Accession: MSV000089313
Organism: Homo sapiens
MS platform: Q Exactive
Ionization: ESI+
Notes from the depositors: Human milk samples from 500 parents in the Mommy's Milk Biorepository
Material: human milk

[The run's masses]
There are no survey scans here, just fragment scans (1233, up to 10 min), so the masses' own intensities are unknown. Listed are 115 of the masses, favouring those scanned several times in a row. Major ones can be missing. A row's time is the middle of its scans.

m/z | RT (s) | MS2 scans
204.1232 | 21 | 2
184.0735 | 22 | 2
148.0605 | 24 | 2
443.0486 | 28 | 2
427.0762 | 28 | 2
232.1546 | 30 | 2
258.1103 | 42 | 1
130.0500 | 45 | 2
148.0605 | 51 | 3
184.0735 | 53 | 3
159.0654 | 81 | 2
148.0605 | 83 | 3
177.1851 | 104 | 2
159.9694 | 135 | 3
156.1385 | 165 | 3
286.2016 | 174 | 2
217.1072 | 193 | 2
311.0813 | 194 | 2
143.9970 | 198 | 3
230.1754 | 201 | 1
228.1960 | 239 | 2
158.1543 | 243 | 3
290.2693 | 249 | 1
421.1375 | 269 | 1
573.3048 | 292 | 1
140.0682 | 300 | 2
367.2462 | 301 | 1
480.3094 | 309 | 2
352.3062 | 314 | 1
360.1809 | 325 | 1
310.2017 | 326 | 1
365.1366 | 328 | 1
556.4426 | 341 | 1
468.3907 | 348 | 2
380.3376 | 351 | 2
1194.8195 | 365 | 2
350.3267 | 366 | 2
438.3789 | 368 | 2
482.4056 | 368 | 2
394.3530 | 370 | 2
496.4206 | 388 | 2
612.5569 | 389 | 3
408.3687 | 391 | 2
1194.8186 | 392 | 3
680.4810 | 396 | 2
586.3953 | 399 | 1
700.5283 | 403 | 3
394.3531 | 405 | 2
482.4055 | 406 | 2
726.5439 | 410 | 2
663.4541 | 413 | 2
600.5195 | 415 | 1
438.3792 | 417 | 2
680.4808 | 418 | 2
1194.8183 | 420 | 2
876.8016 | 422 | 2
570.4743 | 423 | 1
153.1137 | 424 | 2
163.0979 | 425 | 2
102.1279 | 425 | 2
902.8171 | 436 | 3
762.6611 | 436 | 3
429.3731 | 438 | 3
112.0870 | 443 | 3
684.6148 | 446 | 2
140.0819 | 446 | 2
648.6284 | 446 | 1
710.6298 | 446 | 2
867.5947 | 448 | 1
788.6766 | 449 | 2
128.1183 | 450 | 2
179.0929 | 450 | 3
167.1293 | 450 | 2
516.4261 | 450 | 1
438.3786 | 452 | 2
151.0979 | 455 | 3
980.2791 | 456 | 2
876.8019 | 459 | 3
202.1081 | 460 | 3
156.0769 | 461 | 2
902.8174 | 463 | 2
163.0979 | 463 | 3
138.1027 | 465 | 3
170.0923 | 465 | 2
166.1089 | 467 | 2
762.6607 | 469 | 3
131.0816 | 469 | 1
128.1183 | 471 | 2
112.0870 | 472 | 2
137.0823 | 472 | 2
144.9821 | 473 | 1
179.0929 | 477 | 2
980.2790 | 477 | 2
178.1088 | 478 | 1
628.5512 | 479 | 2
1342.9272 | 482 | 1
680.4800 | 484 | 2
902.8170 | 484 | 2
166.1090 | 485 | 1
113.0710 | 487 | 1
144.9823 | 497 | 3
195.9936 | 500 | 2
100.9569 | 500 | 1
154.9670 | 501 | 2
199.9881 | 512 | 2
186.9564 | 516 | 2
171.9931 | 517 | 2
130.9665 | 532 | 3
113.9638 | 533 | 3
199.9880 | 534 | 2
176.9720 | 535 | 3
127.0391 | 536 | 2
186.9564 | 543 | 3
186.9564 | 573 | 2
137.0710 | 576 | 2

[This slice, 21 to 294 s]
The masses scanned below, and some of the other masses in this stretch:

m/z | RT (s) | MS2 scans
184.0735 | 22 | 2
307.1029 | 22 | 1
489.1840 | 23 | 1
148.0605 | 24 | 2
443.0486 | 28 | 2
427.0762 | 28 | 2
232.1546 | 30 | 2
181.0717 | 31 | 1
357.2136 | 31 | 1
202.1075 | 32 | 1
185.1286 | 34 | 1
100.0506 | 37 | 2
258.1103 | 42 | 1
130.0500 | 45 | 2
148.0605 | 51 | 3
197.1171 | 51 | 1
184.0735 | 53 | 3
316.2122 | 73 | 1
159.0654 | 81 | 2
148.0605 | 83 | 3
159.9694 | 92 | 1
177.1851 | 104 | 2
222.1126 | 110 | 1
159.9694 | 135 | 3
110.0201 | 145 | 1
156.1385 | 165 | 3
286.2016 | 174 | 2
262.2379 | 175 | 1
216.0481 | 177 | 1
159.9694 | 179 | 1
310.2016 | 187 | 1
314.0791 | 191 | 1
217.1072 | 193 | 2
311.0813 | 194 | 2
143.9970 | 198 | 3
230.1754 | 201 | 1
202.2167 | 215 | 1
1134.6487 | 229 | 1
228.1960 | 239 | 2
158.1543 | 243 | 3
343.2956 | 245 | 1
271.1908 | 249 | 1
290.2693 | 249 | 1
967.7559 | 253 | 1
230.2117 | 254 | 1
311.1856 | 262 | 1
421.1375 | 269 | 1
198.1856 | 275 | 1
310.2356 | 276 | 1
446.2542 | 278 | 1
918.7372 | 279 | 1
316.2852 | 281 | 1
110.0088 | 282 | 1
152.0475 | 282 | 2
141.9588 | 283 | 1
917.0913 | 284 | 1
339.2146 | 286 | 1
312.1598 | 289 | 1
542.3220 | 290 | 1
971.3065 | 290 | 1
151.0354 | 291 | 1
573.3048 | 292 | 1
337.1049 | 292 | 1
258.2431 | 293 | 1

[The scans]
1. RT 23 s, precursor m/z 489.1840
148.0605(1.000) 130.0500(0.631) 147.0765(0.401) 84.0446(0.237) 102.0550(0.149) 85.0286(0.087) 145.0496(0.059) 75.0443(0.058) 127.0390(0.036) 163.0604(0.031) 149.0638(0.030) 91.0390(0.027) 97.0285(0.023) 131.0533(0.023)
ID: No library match. Tentative formulas, best first: C19H29N4O11+, score 0.31. Fragments with one fitting formula: 148.0605 C5H10NO4+, 147.0765 C5H11N2O3+, 145.0496 C6H9O4+, 130.0500 C5H8NO3+, 102.0550 C4H8NO2+, 85.0286 C4H5O2+, 84.0446 C4H6NO+, 75.0443 C3H7O2+.

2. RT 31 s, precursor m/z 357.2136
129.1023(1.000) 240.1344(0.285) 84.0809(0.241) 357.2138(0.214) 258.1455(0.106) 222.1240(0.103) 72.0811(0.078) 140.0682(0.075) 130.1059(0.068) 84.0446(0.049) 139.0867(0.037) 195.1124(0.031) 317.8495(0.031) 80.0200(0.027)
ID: Composition C16H29N4O5+; not identified further. Confidence 0.97.
Peaks:
357.2138: C16H29N4O5+ precursor
258.1455: C11H20N3O4+
240.1344: C11H18N3O3+
222.1240: C11H16N3O2+
129.1023: C6H13N2O+
84.0809: C5H10N+
84.0446: C4H6NO+
72.0811: C4H10N+
Possible structures (probability):
Glu-Lys-Val, CC(C)C(NC(=O)C(CCCCN)NC(=O)C(N)CCC(=O)O)C(=O)O as [M+H-H2O]+: 17%
CC(C)C(NC(=O)C(CCCCN)NC(=O)C1CCC(=O)N1)C(=O)O as [M+H]+ (in silico): 11%
not listed: 72%

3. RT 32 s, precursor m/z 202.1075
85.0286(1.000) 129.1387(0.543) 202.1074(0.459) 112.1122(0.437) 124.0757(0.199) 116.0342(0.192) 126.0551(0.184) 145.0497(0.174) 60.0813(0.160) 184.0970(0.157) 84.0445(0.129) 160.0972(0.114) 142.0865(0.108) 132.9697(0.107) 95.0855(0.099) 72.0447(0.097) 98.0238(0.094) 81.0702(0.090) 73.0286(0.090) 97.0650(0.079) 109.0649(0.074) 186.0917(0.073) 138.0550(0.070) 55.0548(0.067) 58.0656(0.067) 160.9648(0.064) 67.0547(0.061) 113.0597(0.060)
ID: Composition C9H16NO4+; not identified further. Confidence 1.00.
Peaks:
202.1074: C9H16NO4+ precursor
184.0970: C9H14NO3+
160.0972: C7H14NO3+
145.0497: C6H9O4+
142.0865: C7H12NO2+
138.0550: C7H8NO2+
126.0551: C6H8NO2+
124.0757: C7H10NO+
116.0342: C4H6NO3+
113.0597: C6H9O2+
112.1122: C7H14N+
109.0649: C7H9O+
98.0238: C4H4NO2+
97.0650: C6H9O+
95.0855: C7H11+
85.0286: C4H5O2+
84.0445: C4H6NO+
81.0702: C6H9+
73.0286: C3H5O2+
72.0447: C3H6NO+
67.0547: C5H7+
60.0813: C3H10N+
58.0656: C3H8N+
55.0548: C4H7+
Possible structures for C9H17NO5 [M+H-H2O]+ (probability):
pantothenic acid, CC(C)(CO)C(O)C(=O)NCCC(=O)O: 11%
not listed: 89%

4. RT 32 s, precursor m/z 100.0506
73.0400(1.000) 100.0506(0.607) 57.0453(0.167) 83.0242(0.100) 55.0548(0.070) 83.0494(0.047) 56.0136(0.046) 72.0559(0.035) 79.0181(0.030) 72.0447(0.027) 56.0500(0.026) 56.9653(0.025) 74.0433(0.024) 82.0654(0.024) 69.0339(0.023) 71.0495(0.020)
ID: Likely formula C3H5N3O ([M+H]+, ion C3H6N3O+). Confidence 0.98.
Peaks:
100.0506: C3H6N3O+ precursor
83.0242: C3H3N2O+
73.0400: C2H5N2O+
57.0453: C2H5N2+
56.0136: C2H2NO+
Possible structures for C3H5N3O [M+H]+ (probability):
cyanomethylurea, N#CCNC(N)=O: 13%
5-amino-1H-imidazol-4-ol, Nc1[nH]cnc1O: 7%
N=C1OC(=N)C1N (in silico): 6%
4-amino-1,3-dihydroimidazol-2-one, Nc1c[nH]c(=O)[nH]1: 5%
2,5-dihydro-1H-1,3,5-triazin-6-one, O=C1NC=NCN1: 5%
not listed: 64%

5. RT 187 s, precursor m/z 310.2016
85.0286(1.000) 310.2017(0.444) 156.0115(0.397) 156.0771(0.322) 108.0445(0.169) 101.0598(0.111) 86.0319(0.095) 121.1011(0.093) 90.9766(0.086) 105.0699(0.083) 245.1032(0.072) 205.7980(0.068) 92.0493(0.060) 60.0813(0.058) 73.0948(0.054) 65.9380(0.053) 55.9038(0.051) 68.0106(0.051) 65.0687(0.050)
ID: Tentative composition C17H28NO4+. Confidence 0.75.
Peaks:
310.2017: C17H28NO4+ precursor
121.1011: C9H13+
108.0445: C6H6NO+
105.0699: C8H9+
101.0598: C5H9O2+
92.0493: C6H6N+
85.0286: C4H5O2+
60.0813: C3H10N+

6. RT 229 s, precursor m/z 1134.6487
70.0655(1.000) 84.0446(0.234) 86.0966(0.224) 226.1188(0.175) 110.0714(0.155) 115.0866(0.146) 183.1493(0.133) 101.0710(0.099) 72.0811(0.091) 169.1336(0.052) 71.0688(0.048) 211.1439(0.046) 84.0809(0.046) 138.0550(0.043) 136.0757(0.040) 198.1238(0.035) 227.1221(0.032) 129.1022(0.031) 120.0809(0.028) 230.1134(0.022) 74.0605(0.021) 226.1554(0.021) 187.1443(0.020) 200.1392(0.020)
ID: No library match. No confident formula. Fragments with one fitting formula: 169.1336 C9H17N2O+, 115.0866 C5H11N2O+, 110.0714 C5H8N3+, 101.0710 C4H9N2O+, 86.0966 C5H12N+, 84.0446 C4H6NO+, 72.0811 C4H10N+, 70.0655 C4H8N+.

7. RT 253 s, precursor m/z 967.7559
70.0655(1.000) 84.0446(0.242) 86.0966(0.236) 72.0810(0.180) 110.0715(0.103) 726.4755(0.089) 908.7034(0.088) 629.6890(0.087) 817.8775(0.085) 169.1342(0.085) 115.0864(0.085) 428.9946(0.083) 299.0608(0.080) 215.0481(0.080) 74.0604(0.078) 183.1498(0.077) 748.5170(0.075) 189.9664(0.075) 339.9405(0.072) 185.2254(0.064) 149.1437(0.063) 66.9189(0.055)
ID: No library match. No confident formula. Fragments with one fitting formula: 169.1342 C9H17N2O+, 115.0864 C5H11N2O+, 110.0715 C5H8N3+, 86.0966 C5H12N+, 84.0446 C4H6NO+, 74.0604 C3H8NO+, 72.0810 C4H10N+, 70.0655 C4H8N+.

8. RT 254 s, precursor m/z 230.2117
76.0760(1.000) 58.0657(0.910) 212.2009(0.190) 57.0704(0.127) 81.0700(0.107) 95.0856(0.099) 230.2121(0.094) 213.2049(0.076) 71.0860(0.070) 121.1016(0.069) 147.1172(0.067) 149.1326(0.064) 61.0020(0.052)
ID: Tentatively N-(2-hydroxypropyl)decanamide, CCCCCCCCCC(=O)NCC(C)O (C13H27NO2, [M+H]+). Confidence 0.56. Likely class: Fatty Acyls.
Peaks:
230.2121: C13H28NO2+ precursor
212.2009: C13H26NO+
149.1326: C11H17+
121.1016: C9H13+
95.0856: C7H11+
81.0700: C6H9+
76.0760: C3H10NO+
71.0860: C5H11+
58.0657: C3H8N+
57.0704: C4H9+
Possible structures for C13H27NO2 [M+H]+ (probability):
N-(2-hydroxypropyl)decanamide, CCCCCCCCCC(=O)NCC(C)O: 56%
not listed: 44%

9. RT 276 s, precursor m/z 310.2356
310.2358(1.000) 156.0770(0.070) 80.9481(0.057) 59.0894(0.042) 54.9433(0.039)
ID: Composition C16H33NNaO3+; not identified further. Another ion of the same compound would help confirm this.

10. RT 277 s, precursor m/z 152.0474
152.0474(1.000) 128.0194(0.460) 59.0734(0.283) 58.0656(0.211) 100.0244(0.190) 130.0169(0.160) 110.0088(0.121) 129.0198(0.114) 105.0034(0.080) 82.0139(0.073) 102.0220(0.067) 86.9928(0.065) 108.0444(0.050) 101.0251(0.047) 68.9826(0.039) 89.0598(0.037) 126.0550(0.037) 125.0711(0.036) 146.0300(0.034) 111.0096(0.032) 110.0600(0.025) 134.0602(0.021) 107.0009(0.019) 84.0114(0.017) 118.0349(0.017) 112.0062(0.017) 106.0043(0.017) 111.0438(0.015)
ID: Tentative composition C6H11KNO+. Another ion of the same compound would help confirm this.

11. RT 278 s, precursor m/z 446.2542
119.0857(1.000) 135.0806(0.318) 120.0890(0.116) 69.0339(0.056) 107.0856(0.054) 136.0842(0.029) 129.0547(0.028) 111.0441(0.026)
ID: Likely formula C25H32O6 ([M+NH4]+, ion C25H36NO6+). Confidence 0.89.
Peaks:
135.0806: C9H11O+
119.0857: C9H11+
107.0856: C8H11+
69.0339: C4H5O+
Possible structures for C25H32O6 [M+NH4]+ (probability):
Cc1ccc(C2OC(C(O)CO)C3OC(c4ccc(C)c(C)c4)OC(C)C3O2)cc1C: 13%
Cc1ccc(C2OC3COC(c4ccc(C(C)C)cc4)OC3C(C(O)CO)O2)cc1C: 9%
Cc1ccc(C2OCC3OC(c4ccc(C(C)C)cc4)OC(C(O)CO)C3O2)cc1C: 5%
not listed: 73%

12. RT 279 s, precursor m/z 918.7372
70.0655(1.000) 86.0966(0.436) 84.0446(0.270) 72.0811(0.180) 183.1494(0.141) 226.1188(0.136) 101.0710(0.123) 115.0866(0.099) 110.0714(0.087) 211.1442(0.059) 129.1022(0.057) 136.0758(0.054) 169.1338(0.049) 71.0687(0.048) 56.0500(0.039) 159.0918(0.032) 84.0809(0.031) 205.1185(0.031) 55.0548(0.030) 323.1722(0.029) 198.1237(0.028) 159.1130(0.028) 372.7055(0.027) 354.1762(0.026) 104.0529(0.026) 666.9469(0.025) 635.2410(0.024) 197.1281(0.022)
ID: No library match. No confident formula. Fragments with one fitting formula: 136.0758 C8H10NO+, 129.1022 C6H13N2O+, 115.0866 C5H11N2O+, 110.0714 C5H8N3+, 101.0710 C4H9N2O+, 86.0966 C5H12N+, 84.0446 C4H6NO+, 72.0811 C4H10N+, 70.0655 C4H8N+.

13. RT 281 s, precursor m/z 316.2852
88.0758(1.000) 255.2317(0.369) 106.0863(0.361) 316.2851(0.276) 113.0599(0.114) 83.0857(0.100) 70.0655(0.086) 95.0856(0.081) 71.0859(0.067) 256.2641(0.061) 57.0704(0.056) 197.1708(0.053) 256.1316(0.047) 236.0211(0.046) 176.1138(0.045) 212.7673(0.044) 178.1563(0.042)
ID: Tentatively N,N-bis(2-hydroxyethyl)tetradecanamide, CCCCCCCCCCCCCC(=O)N(CCO)CCO or a related isomer (C18H37NO3, [M+H]+). Confidence 0.70. Likely class: Fatty Acyls.
Peaks:
316.2851: C18H38NO3+ precursor
256.2641: C16H34NO+
255.2317: C16H31O2+
113.0599: C6H9O2+
106.0863: C4H12NO2+
95.0856: C7H11+
88.0758: C4H10NO+
83.0857: C6H11+
71.0859: C5H11+
70.0655: C4H8N+
57.0704: C4H9+

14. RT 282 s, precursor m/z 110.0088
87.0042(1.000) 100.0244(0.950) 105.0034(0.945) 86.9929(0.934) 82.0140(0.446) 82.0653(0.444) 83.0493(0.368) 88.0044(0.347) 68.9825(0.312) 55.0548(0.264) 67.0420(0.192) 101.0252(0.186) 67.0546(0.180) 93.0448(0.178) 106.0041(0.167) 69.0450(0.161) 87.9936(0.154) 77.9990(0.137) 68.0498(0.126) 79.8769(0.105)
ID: Reads as magnesium adduct ion (MgC3H4NO2+). Confidence 0.96.

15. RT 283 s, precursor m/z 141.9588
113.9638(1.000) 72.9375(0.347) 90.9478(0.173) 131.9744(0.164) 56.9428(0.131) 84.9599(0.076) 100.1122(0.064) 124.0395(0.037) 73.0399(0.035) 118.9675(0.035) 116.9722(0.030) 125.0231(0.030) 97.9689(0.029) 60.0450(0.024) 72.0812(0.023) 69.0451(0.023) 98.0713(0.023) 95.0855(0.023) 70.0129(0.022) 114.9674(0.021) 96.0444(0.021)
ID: Likely inorganic or metal-containing ion. Confidence 0.80.

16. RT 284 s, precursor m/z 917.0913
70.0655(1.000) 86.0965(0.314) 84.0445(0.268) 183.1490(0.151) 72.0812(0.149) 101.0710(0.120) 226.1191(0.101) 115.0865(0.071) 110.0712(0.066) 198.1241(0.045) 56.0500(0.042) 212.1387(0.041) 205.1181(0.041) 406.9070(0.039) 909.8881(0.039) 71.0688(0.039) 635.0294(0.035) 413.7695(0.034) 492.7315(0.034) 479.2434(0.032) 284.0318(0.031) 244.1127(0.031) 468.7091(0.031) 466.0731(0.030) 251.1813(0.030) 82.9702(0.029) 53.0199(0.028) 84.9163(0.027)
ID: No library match. No confident formula. Fragments with one fitting formula: 115.0865 C5H11N2O+, 110.0712 C5H8N3+, 101.0710 C4H9N2O+, 86.0965 C5H12N+, 84.0445 C4H6NO+, 72.0812 C4H10N+, 70.0655 C4H8N+.

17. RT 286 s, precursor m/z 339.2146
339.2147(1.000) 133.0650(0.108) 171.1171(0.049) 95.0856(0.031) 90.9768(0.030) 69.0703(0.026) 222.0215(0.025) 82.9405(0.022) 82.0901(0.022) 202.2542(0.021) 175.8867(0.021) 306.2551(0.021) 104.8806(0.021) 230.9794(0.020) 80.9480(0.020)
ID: Composition C17H32NaO5+; not identified further. Another ion of the same compound would help confirm this.

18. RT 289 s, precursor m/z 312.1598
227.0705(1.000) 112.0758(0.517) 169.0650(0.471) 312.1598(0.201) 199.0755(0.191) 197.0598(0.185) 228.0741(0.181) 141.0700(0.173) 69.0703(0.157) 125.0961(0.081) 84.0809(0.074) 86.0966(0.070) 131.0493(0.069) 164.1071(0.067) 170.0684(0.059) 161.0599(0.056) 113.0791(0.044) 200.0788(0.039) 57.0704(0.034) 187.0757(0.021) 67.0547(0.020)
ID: [M+H]+ of C19H21NO3, probably Piperettine, O=C(C=CC=CC=Cc1ccc2c(c1)OCO2)N1CCCCC1. Confidence 0.72. Likely class: Benzodioxoles.
Peaks:
312.1598: C19H22NO3+ precursor
227.0705: C14H11O3+ (piece *C(=O)C=CC=CC=Cc1ccc2c(c1)OCO2)
199.0755: C13H11O2+ (piece *C=CC=CC=Cc1ccc2c(c1)OCO2)
197.0598: C13H9O2+
169.0650: C12H9O+
164.1071: C10H14NO+ (piece *C=CC=CC(=O)N1CCCCC1)
161.0599: C10H9O2+
141.0700: C11H9+
131.0493: C9H7O+
125.0961: C8H13O+
112.0758: C6H10NO+ (piece *C(=O)N1CCCCC1)
86.0966: C5H12N+ (piece *N1CCCCC1)
84.0809: C5H10N+ tetrahydropyridinium (piperidine type)
69.0703: C5H9+
Possible structures for C19H21NO3 [M+H]+ (probability):
Piperettine, O=C(C=CC=CC=Cc1ccc2c(c1)OCO2)N1CCCCC1: 72%
not listed: 28%

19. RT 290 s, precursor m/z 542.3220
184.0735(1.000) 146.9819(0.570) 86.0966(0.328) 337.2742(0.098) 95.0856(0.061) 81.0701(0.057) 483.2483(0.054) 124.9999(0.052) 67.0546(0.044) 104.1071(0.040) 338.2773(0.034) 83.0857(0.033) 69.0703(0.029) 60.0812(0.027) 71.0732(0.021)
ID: Tentative composition C26H50NNaO7P+. Confidence 0.87. Likely class: Glycerophospholipids.
Peaks:
483.2483: C23H41NaO7P+
337.2742: C21H37O3+
146.9819: C2H5NaO4P+
104.1071: C5H14NO+
95.0856: C7H11+
86.0966: C5H12N+
81.0701: C6H9+
67.0546: C5H7+

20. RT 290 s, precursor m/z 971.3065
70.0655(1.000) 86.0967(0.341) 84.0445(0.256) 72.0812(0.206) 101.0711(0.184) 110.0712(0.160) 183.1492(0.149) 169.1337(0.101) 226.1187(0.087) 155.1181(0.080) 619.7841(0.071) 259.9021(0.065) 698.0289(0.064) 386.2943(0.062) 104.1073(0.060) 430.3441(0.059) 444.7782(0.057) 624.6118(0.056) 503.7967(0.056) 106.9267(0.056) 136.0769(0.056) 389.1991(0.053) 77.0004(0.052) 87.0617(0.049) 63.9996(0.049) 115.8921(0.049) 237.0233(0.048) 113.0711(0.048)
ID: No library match. No confident formula. Fragments with one fitting formula: 169.1337 C9H17N2O+, 155.1181 C8H15N2O+, 110.0712 C5H8N3+, 104.1073 C5H14NO+, 101.0711 C4H9N2O+, 86.0967 C5H12N+, 84.0445 C4H6NO+, 72.0812 C4H10N+, 70.0655 C4H8N+.

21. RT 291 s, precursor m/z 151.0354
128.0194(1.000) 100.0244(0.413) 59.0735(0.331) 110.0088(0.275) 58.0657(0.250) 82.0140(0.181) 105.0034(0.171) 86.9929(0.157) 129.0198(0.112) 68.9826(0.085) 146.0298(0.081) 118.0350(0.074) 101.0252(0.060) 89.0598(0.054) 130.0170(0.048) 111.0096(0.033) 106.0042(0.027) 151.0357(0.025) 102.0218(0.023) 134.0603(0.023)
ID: Reads as magnesium adduct ion (MgC5H7N2O2+). A better scan would help confirm this. Confidence 0.77.

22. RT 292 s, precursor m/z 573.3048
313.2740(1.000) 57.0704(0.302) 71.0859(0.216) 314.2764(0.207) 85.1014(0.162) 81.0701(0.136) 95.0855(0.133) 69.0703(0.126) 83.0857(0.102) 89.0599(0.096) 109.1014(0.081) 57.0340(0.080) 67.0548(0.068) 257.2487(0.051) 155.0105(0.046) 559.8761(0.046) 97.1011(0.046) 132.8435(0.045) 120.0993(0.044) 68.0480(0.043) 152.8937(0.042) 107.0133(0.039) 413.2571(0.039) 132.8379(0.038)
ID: Likely the lipid LPI 16:0 (C25H49O12P, [M+H]+). Confidence 0.89.
Peaks:
313.2740: C19H37O3+
257.2487: C16H33O2+
155.0105: C3H8O5P+
109.1014: C8H13+
97.1011: C7H13+
95.0855: C7H11+
89.0599: C4H9O2+
85.1014: C6H13+
83.0857: C6H11+
81.0701: C6H9+
71.0859: C5H11+
69.0703: C5H9+
67.0548: C5H7+
57.0704: C4H9+
57.0340: C3H5O+

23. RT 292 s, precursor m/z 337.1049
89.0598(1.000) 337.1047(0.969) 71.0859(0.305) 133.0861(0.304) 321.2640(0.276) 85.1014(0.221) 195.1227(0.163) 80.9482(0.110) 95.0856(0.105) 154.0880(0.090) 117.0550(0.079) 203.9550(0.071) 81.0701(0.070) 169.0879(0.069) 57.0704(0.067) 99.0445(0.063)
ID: [M+Na]+ of C18H18O5, probably Diethylene glycol dibenzoate, O=C(OCCOCCOC(=O)c1ccccc1)c1ccccc1. Another ion of the same compound would help confirm this. Confidence 0.79.
Peaks:
337.1047: C18H18NaO5+ precursor
117.0550: C5H9O3+
99.0445: C5H7O2+
95.0856: C7H11+
85.1014: C6H13+
81.0701: C6H9+
71.0859: C5H11+
57.0704: C4H9+

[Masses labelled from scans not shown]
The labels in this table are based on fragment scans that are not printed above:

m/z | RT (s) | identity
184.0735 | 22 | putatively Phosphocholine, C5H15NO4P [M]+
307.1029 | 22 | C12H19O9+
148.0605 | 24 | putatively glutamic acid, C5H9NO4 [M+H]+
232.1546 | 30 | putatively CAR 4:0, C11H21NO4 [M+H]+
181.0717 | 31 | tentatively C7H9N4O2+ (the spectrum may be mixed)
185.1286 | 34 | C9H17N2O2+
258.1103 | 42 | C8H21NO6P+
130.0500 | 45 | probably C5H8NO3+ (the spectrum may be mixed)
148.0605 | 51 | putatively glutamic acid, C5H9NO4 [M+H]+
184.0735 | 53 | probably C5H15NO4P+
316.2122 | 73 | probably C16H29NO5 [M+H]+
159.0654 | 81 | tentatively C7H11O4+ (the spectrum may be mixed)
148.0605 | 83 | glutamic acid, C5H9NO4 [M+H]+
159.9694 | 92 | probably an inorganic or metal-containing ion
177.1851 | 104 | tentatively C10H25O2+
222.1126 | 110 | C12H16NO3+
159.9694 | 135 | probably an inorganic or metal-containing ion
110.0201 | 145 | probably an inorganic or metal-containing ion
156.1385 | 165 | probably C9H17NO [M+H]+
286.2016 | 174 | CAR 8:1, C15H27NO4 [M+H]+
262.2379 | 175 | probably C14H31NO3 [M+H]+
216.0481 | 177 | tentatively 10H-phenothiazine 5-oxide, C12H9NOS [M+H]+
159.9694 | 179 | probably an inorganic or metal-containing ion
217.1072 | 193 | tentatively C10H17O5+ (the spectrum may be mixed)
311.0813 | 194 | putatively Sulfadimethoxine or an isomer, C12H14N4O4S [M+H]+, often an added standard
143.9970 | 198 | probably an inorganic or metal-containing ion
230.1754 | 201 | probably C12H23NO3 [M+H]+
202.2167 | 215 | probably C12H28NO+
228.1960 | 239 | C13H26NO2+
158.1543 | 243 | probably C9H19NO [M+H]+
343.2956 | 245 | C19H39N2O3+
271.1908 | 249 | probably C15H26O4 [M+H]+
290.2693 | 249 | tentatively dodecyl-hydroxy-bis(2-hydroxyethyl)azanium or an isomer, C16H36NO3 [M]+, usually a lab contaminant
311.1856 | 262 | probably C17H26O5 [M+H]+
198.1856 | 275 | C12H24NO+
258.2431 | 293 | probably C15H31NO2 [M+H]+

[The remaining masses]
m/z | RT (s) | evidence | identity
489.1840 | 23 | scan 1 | unlabelled
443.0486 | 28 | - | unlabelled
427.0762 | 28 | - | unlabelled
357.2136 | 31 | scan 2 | C16H29N4O5+
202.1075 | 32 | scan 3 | C9H16NO4+
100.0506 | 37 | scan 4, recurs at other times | probably C3H5N3O [M+H]+ (perhaps background, or a peak's tail)
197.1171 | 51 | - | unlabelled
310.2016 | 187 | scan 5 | tentatively C17H28NO4+
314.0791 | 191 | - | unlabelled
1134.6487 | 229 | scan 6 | unlabelled
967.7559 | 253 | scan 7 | unlabelled
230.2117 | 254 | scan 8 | tentatively N-(2-hydroxypropyl)decanamide, C13H27NO2 [M+H]+
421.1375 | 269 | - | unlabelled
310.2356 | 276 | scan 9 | probably C16H33NNaO3+
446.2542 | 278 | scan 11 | probably C25H32O6 [M+NH4]+
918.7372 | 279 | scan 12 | unlabelled
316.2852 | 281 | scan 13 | tentatively N,N-bis(2-hydroxyethyl)tetradecanamide or an isomer, C18H37NO3 [M+H]+, usually a lab contaminant
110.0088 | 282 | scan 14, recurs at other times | probably a magnesium adduct ion (perhaps background, or a peak's tail)
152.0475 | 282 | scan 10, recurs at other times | tentatively C6H11KNO+ (perhaps background, or a peak's tail)
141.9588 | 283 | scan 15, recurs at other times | probably an inorganic or metal-containing ion (perhaps background, or a peak's tail)
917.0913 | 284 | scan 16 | unlabelled
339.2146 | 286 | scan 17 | probably C17H32NaO5+
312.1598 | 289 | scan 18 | likely Piperettine, C19H21NO3 [M+H]+
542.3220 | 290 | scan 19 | tentatively C26H50NNaO7P+
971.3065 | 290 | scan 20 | unlabelled
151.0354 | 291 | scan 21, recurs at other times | probably a magnesium adduct ion (perhaps background, or a peak's tail)
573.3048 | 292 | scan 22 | likely LPI 16:0, C25H49O12P [M+H]+
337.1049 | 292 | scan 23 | likely Diethylene glycol dibenzoate, C18H18O5 [M+Na]+, usually a lab contaminant